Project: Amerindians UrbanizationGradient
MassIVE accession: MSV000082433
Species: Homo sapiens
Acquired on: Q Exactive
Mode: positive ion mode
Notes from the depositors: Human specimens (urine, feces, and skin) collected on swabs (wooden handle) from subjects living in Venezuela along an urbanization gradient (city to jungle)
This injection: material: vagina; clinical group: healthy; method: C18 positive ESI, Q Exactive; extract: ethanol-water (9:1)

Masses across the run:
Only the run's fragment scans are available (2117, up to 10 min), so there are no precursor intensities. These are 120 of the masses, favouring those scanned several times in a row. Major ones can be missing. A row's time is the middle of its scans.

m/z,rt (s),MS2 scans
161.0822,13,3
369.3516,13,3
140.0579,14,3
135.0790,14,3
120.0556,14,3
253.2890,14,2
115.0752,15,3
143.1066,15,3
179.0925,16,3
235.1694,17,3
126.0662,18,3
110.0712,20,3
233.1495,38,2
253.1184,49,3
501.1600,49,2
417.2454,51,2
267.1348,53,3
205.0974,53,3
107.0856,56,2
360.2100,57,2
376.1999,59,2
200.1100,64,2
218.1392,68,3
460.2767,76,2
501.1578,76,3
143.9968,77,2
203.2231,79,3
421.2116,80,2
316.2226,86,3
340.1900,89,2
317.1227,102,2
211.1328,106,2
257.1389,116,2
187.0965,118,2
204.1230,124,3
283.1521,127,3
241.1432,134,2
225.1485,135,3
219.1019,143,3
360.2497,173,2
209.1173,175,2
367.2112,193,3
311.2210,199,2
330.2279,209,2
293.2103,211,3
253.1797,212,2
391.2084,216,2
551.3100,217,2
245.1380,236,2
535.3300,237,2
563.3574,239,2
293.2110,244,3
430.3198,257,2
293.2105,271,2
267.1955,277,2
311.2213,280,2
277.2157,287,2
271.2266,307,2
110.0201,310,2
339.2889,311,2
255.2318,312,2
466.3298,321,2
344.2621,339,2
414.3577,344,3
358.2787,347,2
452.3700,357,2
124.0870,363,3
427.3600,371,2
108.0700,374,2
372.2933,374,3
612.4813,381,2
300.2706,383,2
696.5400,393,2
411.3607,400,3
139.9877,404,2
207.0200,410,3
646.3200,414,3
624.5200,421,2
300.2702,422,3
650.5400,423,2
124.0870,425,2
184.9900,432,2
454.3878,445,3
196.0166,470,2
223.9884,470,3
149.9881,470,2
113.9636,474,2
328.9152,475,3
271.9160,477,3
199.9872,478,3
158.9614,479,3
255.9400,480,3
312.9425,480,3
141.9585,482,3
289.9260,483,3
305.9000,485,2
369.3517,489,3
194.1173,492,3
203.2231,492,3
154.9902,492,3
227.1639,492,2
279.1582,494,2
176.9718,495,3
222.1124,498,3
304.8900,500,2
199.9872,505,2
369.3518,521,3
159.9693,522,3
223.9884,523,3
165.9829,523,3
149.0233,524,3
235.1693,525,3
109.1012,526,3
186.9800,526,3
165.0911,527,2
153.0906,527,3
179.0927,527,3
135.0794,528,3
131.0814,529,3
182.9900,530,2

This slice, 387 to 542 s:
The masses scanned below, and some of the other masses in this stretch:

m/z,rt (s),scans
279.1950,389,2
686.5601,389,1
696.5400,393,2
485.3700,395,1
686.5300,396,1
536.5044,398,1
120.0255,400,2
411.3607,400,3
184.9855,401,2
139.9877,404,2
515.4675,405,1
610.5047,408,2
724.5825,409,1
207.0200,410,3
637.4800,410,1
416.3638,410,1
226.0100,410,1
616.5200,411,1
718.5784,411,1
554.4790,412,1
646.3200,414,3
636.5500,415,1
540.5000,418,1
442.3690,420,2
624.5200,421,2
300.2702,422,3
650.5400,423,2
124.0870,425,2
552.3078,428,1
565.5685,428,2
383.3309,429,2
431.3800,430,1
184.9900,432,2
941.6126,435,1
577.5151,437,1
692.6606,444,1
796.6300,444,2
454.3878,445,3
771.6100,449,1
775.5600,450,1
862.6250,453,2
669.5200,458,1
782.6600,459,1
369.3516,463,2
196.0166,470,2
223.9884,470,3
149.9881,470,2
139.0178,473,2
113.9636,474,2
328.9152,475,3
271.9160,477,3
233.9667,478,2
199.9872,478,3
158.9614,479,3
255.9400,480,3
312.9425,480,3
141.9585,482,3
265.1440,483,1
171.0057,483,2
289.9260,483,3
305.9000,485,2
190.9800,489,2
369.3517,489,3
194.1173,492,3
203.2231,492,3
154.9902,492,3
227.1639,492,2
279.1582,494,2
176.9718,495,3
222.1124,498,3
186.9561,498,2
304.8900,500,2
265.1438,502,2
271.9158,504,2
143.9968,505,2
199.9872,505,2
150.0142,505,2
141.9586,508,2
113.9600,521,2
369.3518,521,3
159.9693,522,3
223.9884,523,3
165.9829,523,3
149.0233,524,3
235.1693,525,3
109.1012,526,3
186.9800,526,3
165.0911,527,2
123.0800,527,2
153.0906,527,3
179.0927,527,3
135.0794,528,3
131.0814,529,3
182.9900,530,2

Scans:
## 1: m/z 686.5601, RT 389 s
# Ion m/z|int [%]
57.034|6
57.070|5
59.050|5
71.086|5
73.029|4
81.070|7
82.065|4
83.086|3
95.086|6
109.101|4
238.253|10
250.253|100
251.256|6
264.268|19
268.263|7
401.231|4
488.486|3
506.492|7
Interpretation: A weak lead: HexCer 33:1;O2, C39H75NO8, [M+H]+. Confidence 0.64.
Peak formulas, by exact mass: m/z 57.034 C3H5O+; m/z 57.070 C4H9+; m/z 59.050 C3H7O+; m/z 71.086 C5H11+; m/z 73.029 C3H5O2+; m/z 81.070 C6H9+; m/z 95.086 C7H11+; m/z 109.101 C8H13+; m/z 238.253 C16H32N+; m/z 250.253 C17H32N+; m/z 264.268 C18H34N+; m/z 268.263 C17H34NO+; m/z 506.492 C33H64NO2+

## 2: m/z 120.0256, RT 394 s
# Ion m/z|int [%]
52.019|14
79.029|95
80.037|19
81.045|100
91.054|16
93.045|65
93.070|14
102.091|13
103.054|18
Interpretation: No confident match or formula.

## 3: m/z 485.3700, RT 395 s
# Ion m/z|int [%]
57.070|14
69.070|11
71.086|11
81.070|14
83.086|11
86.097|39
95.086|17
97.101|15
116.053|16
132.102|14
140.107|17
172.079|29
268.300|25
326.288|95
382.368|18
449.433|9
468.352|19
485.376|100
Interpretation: By mass alone: 97.101 C7H13+, 95.086 C7H11+, 86.097 C5H12N+, 83.086 C6H11+, 81.070 C6H9+, 71.086 C5H11+, 69.070 C5H9+, 57.070 C4H9+.

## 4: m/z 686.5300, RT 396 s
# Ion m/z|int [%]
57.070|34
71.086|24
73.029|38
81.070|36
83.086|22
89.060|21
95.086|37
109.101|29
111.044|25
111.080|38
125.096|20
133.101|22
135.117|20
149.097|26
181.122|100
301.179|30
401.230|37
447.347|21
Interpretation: By mass alone: 149.097 C10H13O+, 135.117 C10H15+, 109.101 C8H13+, 95.086 C7H11+, 89.060 C4H9O2+, 83.086 C6H11+, 81.070 C6H9+, 73.029 C3H5O2+, 71.086 C5H11+, 57.070 C4H9+.

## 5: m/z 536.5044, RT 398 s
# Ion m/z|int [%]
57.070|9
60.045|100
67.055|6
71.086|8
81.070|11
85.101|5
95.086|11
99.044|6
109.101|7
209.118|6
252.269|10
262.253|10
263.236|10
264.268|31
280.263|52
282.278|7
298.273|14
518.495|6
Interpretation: Cer 34:2;O2, C34H65NO3, [M+H]+; ceramide by its class-specific fragments.
Peak formulas, by exact mass: m/z 57.070 C4H9+; m/z 60.045 C2H6NO+; m/z 67.055 C5H7+; m/z 71.086 C5H11+; m/z 81.070 C6H9+; m/z 85.101 C6H13+; m/z 95.086 C7H11+; m/z 99.044 C5H7O2+; m/z 109.101 C8H13+; m/z 209.118 C12H17O3+; m/z 252.269 C17H34N+; m/z 262.253 C18H32N+; m/z 263.236 C18H31O+; m/z 264.268 C18H34N+; m/z 280.263 C18H34NO+; m/z 282.278 C18H36NO+; m/z 298.273 C18H36NO2+; m/z 518.495 C34H64NO2+

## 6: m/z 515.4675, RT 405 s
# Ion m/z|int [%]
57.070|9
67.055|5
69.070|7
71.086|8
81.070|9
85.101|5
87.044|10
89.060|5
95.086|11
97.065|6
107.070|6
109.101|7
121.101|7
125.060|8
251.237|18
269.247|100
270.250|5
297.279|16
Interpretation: Ion formula probably C31H63O5+. Confidence 0.69.
Peak formulas, by exact mass: m/z 57.070 C4H9+; m/z 67.055 C5H7+; m/z 69.070 C5H9+; m/z 71.086 C5H11+; m/z 81.070 C6H9+; m/z 85.101 C6H13+; m/z 87.044 C4H7O2+; m/z 95.086 C7H11+; m/z 97.065 C6H9O+; m/z 107.070 C4H11O3+; m/z 109.101 C8H13+; m/z 125.060 C7H9O2+; m/z 251.237 C17H31O+; m/z 269.247 C17H33O2+; m/z 297.279 C19H37O2+
Chance of each structure for C31H62O5 [M+H]+: CC(O)CCCCCCCCCCCCCCCCCCCCCC(C)OC1OC(C)C(O)CC1O (in silico) 0.07; 2-[2,2,3,3-tetrakis(2-hydroxyethyl)cyclohenicosyl]ethanol, OCCC1CCCCCCCCCCCCCCCCCCC(CCO)(CCO)C1(CCO)CCO 0.04; [3-hydroxy-2,2-bis(hydroxymethyl)propyl] hexacosanoate, CCCCCCCCCCCCCCCCCCCCCCCCCC(=O)OCC(CO)(CO)CO 0.03; something else 0.86

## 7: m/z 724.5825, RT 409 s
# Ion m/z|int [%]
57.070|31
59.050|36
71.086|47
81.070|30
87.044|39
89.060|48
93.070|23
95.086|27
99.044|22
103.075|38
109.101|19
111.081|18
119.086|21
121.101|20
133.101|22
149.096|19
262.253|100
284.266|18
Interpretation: By mass alone: 149.096 C10H13O+, 119.086 C9H11+, 109.101 C8H13+, 95.086 C7H11+, 93.070 C7H9+, 89.060 C4H9O2+, 87.044 C4H7O2+, 81.070 C6H9+, 71.086 C5H11+, 59.050 C3H7O+, 57.070 C4H9+. Ranked ion formulas (unconfirmed): C39H83NO8P+, score 0.12.

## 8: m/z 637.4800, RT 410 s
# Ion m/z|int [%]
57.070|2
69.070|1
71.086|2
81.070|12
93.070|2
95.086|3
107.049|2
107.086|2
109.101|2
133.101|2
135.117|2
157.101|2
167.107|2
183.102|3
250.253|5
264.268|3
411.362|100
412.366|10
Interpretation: By mass alone: 81.070 C6H9+. Ranked ion formulas (unconfirmed): C36H65N2O7+, score 0.14.

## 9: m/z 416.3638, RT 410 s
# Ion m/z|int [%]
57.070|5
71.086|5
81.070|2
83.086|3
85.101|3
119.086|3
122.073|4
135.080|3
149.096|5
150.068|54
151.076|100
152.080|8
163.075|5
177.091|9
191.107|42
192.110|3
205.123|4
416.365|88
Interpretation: By mass alone: 149.096 C10H13O+, 71.086 C5H11+, 57.070 C4H9+.

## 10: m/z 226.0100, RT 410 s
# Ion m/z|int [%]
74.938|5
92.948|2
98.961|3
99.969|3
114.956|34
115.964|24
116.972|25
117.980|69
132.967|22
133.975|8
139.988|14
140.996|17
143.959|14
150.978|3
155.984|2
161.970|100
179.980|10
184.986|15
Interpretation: Likely inorganic or metal-containing ion. Confidence 0.80.

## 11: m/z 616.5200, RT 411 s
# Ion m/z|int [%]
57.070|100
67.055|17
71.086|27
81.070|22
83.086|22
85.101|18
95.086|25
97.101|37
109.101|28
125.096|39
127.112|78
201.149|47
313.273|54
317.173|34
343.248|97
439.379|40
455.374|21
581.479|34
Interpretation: By mass alone: 109.101 C8H13+, 97.101 C7H13+, 95.086 C7H11+, 85.101 C6H13+, 83.086 C6H11+, 81.070 C6H9+, 71.086 C5H11+, 67.055 C5H7+, 57.070 C4H9+.

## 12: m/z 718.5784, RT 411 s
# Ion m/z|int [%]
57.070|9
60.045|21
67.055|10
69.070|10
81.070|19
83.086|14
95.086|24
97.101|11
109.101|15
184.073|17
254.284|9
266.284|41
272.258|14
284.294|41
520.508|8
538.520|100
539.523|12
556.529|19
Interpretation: A weak lead: HexCer 34:0;O3, C40H79NO9, [M+H]+. Confidence 0.51.
Peak formulas, by exact mass: m/z 57.070 C4H9+; m/z 60.045 C2H6NO+; m/z 67.055 C5H7+; m/z 69.070 C5H9+; m/z 81.070 C6H9+; m/z 83.086 C6H11+; m/z 95.086 C7H11+; m/z 97.101 C7H13+; m/z 109.101 C8H13+; m/z 254.284 C17H36N+; m/z 266.284 C18H36N+; m/z 272.258 C16H34NO2+; m/z 284.294 C18H38NO+; m/z 520.508 C34H66NO2+; m/z 538.520 C34H68NO3+; m/z 556.529 C34H70NO4+

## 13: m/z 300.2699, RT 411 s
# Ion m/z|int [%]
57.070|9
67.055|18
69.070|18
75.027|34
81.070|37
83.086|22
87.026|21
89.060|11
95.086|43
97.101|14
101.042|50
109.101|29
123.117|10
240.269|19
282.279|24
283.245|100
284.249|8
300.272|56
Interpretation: Ion C18H38NS+, likely [M+H]+ of C18H37NS; structure open. Confidence 0.86.
Peak formulas, by exact mass: m/z 57.070 C4H9+; m/z 67.055 C5H7+; m/z 69.070 C5H9+; m/z 75.027 C3H7S+; m/z 81.070 C6H9+; m/z 83.086 C6H11+; m/z 87.026 C4H7S+; m/z 95.086 C7H11+; m/z 97.101 C7H13+; m/z 101.042 C5H9S+; m/z 109.101 C8H13+; m/z 123.117 C9H15+; m/z 240.269 C16H34N+; m/z 283.245 C18H35S+; m/z 300.272 C18H38NS+ (precursor)

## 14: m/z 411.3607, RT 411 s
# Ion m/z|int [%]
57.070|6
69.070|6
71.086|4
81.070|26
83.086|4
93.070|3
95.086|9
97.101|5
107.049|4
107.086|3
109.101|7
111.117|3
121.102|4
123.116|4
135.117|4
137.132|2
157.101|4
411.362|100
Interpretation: Ion C29H47O+, likely [M+H]+ of C29H46O; structure open. Confidence 0.81. Likely class: Steroids and steroid derivatives.
Peak formulas, by exact mass: m/z 57.070 C4H9+; m/z 69.070 C5H9+; m/z 71.086 C5H11+; m/z 81.070 C6H9+; m/z 83.086 C6H11+; m/z 93.070 C7H9+; m/z 95.086 C7H11+; m/z 97.101 C7H13+; m/z 107.049 C7H7O+; m/z 107.086 C8H11+; m/z 109.101 C8H13+; m/z 111.117 C8H15+; m/z 123.116 C9H15+; m/z 135.117 C10H15+; m/z 137.132 C10H17+; m/z 157.101 C12H13+; m/z 411.362 C29H47O+ (precursor)
Chance of each structure: Stigmasta-3,5-dien-7-one, CCC(CCC(C)C1CCC2C3C(=O)C=C4C=CCCC4(C)C3CCC12C)C(C)C as [M+H]+ 0.32; CCC(CCC(C)C1CCC2C3C(=O)C=C4CC(O)CCC4(C)C3CCC12C)C(C)C as [M+H-H2O]+ 0.06; Stigmasta-4,6-dien-3-one, CCC(CCC(C)C1CCC2C3C=CC4=CC(=O)CCC4(C)C3CCC12C)C(C)C as [M+H]+ 0.04; something else 0.58

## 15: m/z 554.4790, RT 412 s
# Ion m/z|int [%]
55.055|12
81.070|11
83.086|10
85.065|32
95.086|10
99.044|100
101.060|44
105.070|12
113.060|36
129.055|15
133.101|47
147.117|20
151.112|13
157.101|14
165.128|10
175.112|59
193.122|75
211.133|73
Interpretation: Ion formula probably C33H64NO5+. This scan alone may not settle the call. Confidence 0.80.
Peak formulas, by exact mass: m/z 55.055 C4H7+; m/z 81.070 C6H9+; m/z 83.086 C6H11+; m/z 85.065 C5H9O+; m/z 95.086 C7H11+; m/z 99.044 C5H7O2+; m/z 101.060 C5H9O2+; m/z 105.070 C8H9+; m/z 113.060 C6H9O2+; m/z 129.055 C6H9O3+; m/z 147.117 C11H15+; m/z 151.112 C10H15O+; m/z 157.101 C12H13+; m/z 165.128 C11H17O+; m/z 175.112 C12H15O+; m/z 193.122 C12H17O2+; m/z 211.133 C12H19O3+

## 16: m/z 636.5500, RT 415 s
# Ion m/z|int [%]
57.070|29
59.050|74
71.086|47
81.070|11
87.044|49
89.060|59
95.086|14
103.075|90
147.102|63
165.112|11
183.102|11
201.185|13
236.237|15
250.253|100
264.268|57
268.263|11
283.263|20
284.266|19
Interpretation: By mass alone: 95.086 C7H11+, 89.060 C4H9O2+, 87.044 C4H7O2+, 81.070 C6H9+, 71.086 C5H11+, 59.050 C3H7O+, 57.070 C4H9+.

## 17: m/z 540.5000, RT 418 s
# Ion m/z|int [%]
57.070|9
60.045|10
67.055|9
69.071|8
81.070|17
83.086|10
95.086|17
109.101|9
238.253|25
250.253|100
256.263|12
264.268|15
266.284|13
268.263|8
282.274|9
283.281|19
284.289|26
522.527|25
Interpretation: Composition C33H66NO4+; not identified further. This scan alone may not settle the call. Confidence 0.92.
Peak formulas, by exact mass: m/z 57.070 C4H9+; m/z 60.045 C2H6NO+; m/z 67.055 C5H7+; m/z 69.071 C5H9+; m/z 81.070 C6H9+; m/z 83.086 C6H11+; m/z 95.086 C7H11+; m/z 109.101 C8H13+; m/z 238.253 C16H32N+; m/z 250.253 C17H32N+; m/z 256.263 C16H34NO+; m/z 264.268 C18H34N+; m/z 266.284 C18H36N+; m/z 268.263 C17H34NO+

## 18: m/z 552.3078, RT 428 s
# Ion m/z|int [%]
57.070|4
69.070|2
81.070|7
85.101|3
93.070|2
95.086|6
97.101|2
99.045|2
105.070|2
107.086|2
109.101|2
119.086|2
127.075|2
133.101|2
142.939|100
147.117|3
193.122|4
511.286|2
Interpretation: By mass alone: 95.086 C7H11+, 81.070 C6H9+.

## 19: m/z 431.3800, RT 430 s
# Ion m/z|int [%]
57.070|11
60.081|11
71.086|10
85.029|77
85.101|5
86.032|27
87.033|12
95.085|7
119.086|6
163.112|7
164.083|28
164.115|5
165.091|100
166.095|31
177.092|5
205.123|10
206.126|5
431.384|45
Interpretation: By mass alone: 163.112 C11H15O+, 119.086 C9H11+, 95.085 C7H11+, 85.029 C4H5O2+, 71.086 C5H11+, 60.081 C3H10N+, 57.070 C4H9+.

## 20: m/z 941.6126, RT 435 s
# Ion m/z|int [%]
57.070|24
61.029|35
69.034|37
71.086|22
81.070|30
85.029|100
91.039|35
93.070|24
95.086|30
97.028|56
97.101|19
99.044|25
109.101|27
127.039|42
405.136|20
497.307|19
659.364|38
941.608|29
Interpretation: By mass alone: 109.101 C8H13+, 97.101 C7H13+, 95.086 C7H11+, 93.070 C7H9+, 91.039 C3H7O3+, 85.029 C4H5O2+, 81.070 C6H9+, 71.086 C5H11+, 69.034 C4H5O+, 61.029 C2H5O2+, 57.070 C4H9+.

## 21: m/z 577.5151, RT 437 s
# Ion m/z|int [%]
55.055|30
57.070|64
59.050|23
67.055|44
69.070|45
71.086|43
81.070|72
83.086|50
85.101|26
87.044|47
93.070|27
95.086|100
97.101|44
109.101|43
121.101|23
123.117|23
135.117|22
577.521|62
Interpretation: Ion formula probably C35H70NaO4+. Confidence 0.77.
Peak formulas, by exact mass: m/z 55.055 C4H7+; m/z 57.070 C4H9+; m/z 59.050 C3H7O+; m/z 67.055 C5H7+; m/z 69.070 C5H9+; m/z 71.086 C5H11+; m/z 81.070 C6H9+; m/z 83.086 C6H11+; m/z 85.101 C6H13+; m/z 87.044 C4H7O2+; m/z 93.070 C7H9+; m/z 95.086 C7H11+; m/z 97.101 C7H13+; m/z 109.101 C8H13+; m/z 123.117 C9H15+; m/z 135.117 C10H15+; m/z 577.521 C35H70NaO4+ (precursor)

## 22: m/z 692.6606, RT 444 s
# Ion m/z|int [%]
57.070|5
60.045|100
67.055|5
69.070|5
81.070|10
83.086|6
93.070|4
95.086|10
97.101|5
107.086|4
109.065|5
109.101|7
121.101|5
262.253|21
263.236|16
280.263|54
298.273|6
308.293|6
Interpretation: By mass alone: 109.101 C8H13+, 95.086 C7H11+, 83.086 C6H11+, 81.070 C6H9+, 69.070 C5H9+, 60.045 C2H6NO+, 57.070 C4H9+.

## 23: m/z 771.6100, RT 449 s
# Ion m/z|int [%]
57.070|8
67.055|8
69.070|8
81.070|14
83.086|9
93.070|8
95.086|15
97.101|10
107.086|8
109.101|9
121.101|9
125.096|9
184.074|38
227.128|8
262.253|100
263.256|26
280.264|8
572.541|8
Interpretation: By mass alone: 125.096 C8H13O+, 109.101 C8H13+, 107.086 C8H11+, 97.101 C7H13+, 95.086 C7H11+, 93.070 C7H9+, 83.086 C6H11+, 81.070 C6H9+, 69.070 C5H9+, 67.055 C5H7+, 57.070 C4H9+.

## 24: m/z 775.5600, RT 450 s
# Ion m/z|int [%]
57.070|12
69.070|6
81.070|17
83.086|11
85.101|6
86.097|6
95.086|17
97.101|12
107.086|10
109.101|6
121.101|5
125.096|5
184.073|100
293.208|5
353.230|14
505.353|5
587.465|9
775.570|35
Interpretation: By mass alone: 109.101 C8H13+, 107.086 C8H11+, 97.101 C7H13+, 95.086 C7H11+, 86.097 C5H12N+, 85.101 C6H13+, 83.086 C6H11+, 81.070 C6H9+, 69.070 C5H9+, 57.070 C4H9+.

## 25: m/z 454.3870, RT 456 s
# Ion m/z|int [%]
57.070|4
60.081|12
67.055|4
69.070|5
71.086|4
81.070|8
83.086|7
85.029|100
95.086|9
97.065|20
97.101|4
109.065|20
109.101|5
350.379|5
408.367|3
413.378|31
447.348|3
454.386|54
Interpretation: By mass alone: 95.086 C7H11+, 85.029 C4H5O2+, 83.086 C6H11+, 81.070 C6H9+, 69.070 C5H9+, 60.081 C3H10N+.

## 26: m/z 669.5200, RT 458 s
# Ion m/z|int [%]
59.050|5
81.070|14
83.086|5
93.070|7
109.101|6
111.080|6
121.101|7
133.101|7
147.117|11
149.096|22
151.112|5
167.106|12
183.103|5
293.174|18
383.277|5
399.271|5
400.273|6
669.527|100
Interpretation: By mass alone: 151.112 C10H15O+, 147.117 C11H15+, 109.101 C8H13+, 93.070 C7H9+, 83.086 C6H11+, 81.070 C6H9+, 59.050 C3H7O+.

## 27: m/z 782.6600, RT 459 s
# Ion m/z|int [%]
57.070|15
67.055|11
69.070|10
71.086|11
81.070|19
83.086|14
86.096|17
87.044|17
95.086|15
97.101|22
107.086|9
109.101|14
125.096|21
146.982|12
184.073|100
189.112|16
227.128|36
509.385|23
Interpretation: By mass alone: 109.101 C8H13+, 107.086 C8H11+, 97.101 C7H13+, 95.086 C7H11+, 87.044 C4H7O2+, 86.096 C5H12N+, 83.086 C6H11+, 81.070 C6H9+, 71.086 C5H11+, 69.070 C5H9+, 67.055 C5H7+, 57.070 C4H9+.

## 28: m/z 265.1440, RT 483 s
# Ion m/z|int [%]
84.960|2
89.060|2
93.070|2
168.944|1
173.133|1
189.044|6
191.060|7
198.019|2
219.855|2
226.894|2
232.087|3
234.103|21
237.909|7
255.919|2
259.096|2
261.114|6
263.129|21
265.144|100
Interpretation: Likely calcium adduct ion: CaC12H26O2Na+. Confidence 0.68.

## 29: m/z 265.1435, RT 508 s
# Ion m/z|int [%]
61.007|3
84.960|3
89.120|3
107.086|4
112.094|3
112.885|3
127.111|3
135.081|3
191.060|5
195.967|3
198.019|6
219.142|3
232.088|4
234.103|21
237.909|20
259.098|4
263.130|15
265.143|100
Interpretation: By mass alone: 135.081 C9H11O+, 107.086 C8H11+.

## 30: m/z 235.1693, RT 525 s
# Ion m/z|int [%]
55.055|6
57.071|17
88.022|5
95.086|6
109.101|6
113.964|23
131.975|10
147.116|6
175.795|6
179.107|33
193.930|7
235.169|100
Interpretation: Ion C15H23O2+, likely [M+H]+ of C15H22O2; structure open. Confidence 0.92.
Peak formulas, by exact mass: m/z 55.055 C4H7+; m/z 57.071 C4H9+; m/z 95.086 C7H11+; m/z 109.101 C8H13+; m/z 179.107 C11H15O2+; m/z 235.169 C15H23O2+ (precursor)
Chance of each structure for C15H22O2 [M+H]+: 3,5-Ditert-butyl-4-hydroxybenzaldehyde, CC(C)(C)c1cc(C=O)cc(C(C)(C)C)c1O 0.49; 5-tert-butyl-2-propyl-2,3-dihydro-1-benzofuran-3-ol, CCCC1Oc2ccc(C(C)(C)C)cc2C1O 0.10; 3,5-Di-tert-butylsalicylaldehyde, CC(C)(C)c1cc(C=O)c(O)c(C(C)(C)C)c1 0.09; something else 0.32

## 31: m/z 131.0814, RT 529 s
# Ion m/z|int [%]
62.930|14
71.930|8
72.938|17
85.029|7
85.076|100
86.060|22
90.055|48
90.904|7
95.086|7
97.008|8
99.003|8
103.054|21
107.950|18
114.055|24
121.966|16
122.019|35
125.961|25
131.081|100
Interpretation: Composition C5H11N2O2+; not identified further. Confidence 0.96. Likely class: Carboxylic acids and derivatives.
Peak formulas, by exact mass: m/z 85.029 C4H5O2+; m/z 85.076 C4H9N2+; m/z 86.060 C4H8NO+; m/z 90.055 C3H8NO2+; m/z 114.055 C5H8NO2+; m/z 131.081 C5H11N2O2+ (precursor)

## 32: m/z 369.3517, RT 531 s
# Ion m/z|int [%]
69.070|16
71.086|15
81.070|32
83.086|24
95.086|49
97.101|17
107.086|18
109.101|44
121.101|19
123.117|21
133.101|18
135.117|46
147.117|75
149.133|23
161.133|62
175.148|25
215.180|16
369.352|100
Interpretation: Composition C27H45+; not identified further. Confidence 1.00. Likely class: Steroids and steroid derivatives.
Peak formulas, by exact mass: m/z 69.070 C5H9+; m/z 71.086 C5H11+; m/z 81.070 C6H9+; m/z 83.086 C6H11+; m/z 95.086 C7H11+; m/z 97.101 C7H13+; m/z 107.086 C8H11+; m/z 109.101 C8H13+; m/z 123.117 C9H15+; m/z 135.117 C10H15+; m/z 147.117 C11H15+; m/z 149.133 C11H17+; m/z 161.133 C12H17+; m/z 175.148 C13H19+; m/z 215.180 C16H23+; m/z 369.352 C27H45+ (precursor)

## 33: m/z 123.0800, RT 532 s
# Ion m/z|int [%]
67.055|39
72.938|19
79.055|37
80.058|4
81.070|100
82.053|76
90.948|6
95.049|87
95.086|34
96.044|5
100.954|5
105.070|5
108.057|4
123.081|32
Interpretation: Composition C8H11O+; not identified further. Confidence 0.98.
Peak formulas, by exact mass: m/z 67.055 C5H7+; m/z 79.055 C6H7+; m/z 81.070 C6H9+; m/z 95.049 C6H7O+; m/z 95.086 C7H11+; m/z 105.070 C8H9+; m/z 123.081 C8H11O+ (precursor)

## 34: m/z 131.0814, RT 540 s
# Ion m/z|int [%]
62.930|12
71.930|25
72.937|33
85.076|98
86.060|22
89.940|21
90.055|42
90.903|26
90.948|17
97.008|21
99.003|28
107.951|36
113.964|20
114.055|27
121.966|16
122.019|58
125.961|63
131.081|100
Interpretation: Composition C5H11N2O2+; not identified further. Much of the strong signal is not assigned to this ion.

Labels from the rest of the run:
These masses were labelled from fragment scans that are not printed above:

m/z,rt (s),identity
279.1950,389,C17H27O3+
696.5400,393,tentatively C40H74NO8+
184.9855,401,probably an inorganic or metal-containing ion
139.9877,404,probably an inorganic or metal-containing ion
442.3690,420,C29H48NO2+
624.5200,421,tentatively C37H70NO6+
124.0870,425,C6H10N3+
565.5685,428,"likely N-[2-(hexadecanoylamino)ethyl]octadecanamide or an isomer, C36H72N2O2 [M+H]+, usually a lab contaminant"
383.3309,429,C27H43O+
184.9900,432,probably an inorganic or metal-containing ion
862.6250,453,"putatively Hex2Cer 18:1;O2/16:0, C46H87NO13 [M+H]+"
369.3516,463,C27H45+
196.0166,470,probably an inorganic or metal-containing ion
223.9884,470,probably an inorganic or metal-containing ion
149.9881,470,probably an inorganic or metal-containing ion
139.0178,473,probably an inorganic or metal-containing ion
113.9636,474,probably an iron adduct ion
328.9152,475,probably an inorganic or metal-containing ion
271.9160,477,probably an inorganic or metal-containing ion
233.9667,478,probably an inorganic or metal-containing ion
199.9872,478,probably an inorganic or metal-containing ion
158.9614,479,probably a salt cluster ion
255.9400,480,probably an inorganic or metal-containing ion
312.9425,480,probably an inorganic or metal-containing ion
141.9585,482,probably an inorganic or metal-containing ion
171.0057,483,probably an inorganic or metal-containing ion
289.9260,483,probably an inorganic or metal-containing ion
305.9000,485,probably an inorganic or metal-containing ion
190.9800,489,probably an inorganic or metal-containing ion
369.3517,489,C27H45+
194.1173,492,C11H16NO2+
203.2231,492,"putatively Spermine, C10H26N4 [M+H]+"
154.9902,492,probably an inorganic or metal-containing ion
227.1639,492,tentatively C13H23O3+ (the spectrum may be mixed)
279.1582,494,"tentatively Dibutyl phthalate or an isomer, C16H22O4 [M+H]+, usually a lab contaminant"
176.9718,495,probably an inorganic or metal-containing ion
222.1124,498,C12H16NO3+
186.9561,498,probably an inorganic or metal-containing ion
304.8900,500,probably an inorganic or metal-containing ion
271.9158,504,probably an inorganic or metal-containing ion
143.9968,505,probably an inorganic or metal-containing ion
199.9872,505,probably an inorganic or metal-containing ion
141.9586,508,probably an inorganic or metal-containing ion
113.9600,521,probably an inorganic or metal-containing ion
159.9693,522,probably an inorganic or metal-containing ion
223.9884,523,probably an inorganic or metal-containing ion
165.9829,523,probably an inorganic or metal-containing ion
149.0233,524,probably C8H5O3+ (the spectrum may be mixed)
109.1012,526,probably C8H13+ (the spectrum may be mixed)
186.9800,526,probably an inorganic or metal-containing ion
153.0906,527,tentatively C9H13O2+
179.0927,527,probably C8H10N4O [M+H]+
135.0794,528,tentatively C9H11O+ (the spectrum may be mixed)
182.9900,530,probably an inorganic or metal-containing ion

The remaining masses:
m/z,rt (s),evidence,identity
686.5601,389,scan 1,"tentatively HexCer 33:1;O2, C39H75NO8 [M+H]+"
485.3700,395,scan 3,no label
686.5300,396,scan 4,no label
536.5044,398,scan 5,"Cer 34:2;O2, C34H65NO3 [M+H]+"
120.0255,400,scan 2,no label
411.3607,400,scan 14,probably C29H46O [M+H]+
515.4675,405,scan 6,tentatively C31H63O5+
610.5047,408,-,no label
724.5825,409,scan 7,no label
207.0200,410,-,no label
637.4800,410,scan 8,no label
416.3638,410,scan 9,no label
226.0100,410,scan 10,probably an inorganic or metal-containing ion
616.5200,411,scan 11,no label
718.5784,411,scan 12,"tentatively HexCer 34:0;O3, C40H79NO9 [M+H]+"
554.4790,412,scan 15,tentatively C33H64NO5+
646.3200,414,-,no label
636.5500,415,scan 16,no label
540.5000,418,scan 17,probably C33H66NO4+
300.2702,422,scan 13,probably C18H37NS [M+H]+
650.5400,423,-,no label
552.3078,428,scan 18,no label
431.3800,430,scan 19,no label
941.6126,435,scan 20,no label
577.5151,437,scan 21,tentatively C35H70NaO4+
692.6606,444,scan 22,no label
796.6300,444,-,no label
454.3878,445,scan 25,no label
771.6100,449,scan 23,no label
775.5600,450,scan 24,no label
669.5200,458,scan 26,no label
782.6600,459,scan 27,no label
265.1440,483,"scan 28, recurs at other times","probably a calcium adduct ion (perhaps background, or a peak's tail)"
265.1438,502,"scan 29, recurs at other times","no label (perhaps background, or a peak's tail)"
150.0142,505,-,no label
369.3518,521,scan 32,C27H45+
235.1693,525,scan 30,probably C15H22O2 [M+H]+
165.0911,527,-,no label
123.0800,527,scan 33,C8H11O+
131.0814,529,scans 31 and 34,C5H11N2O2+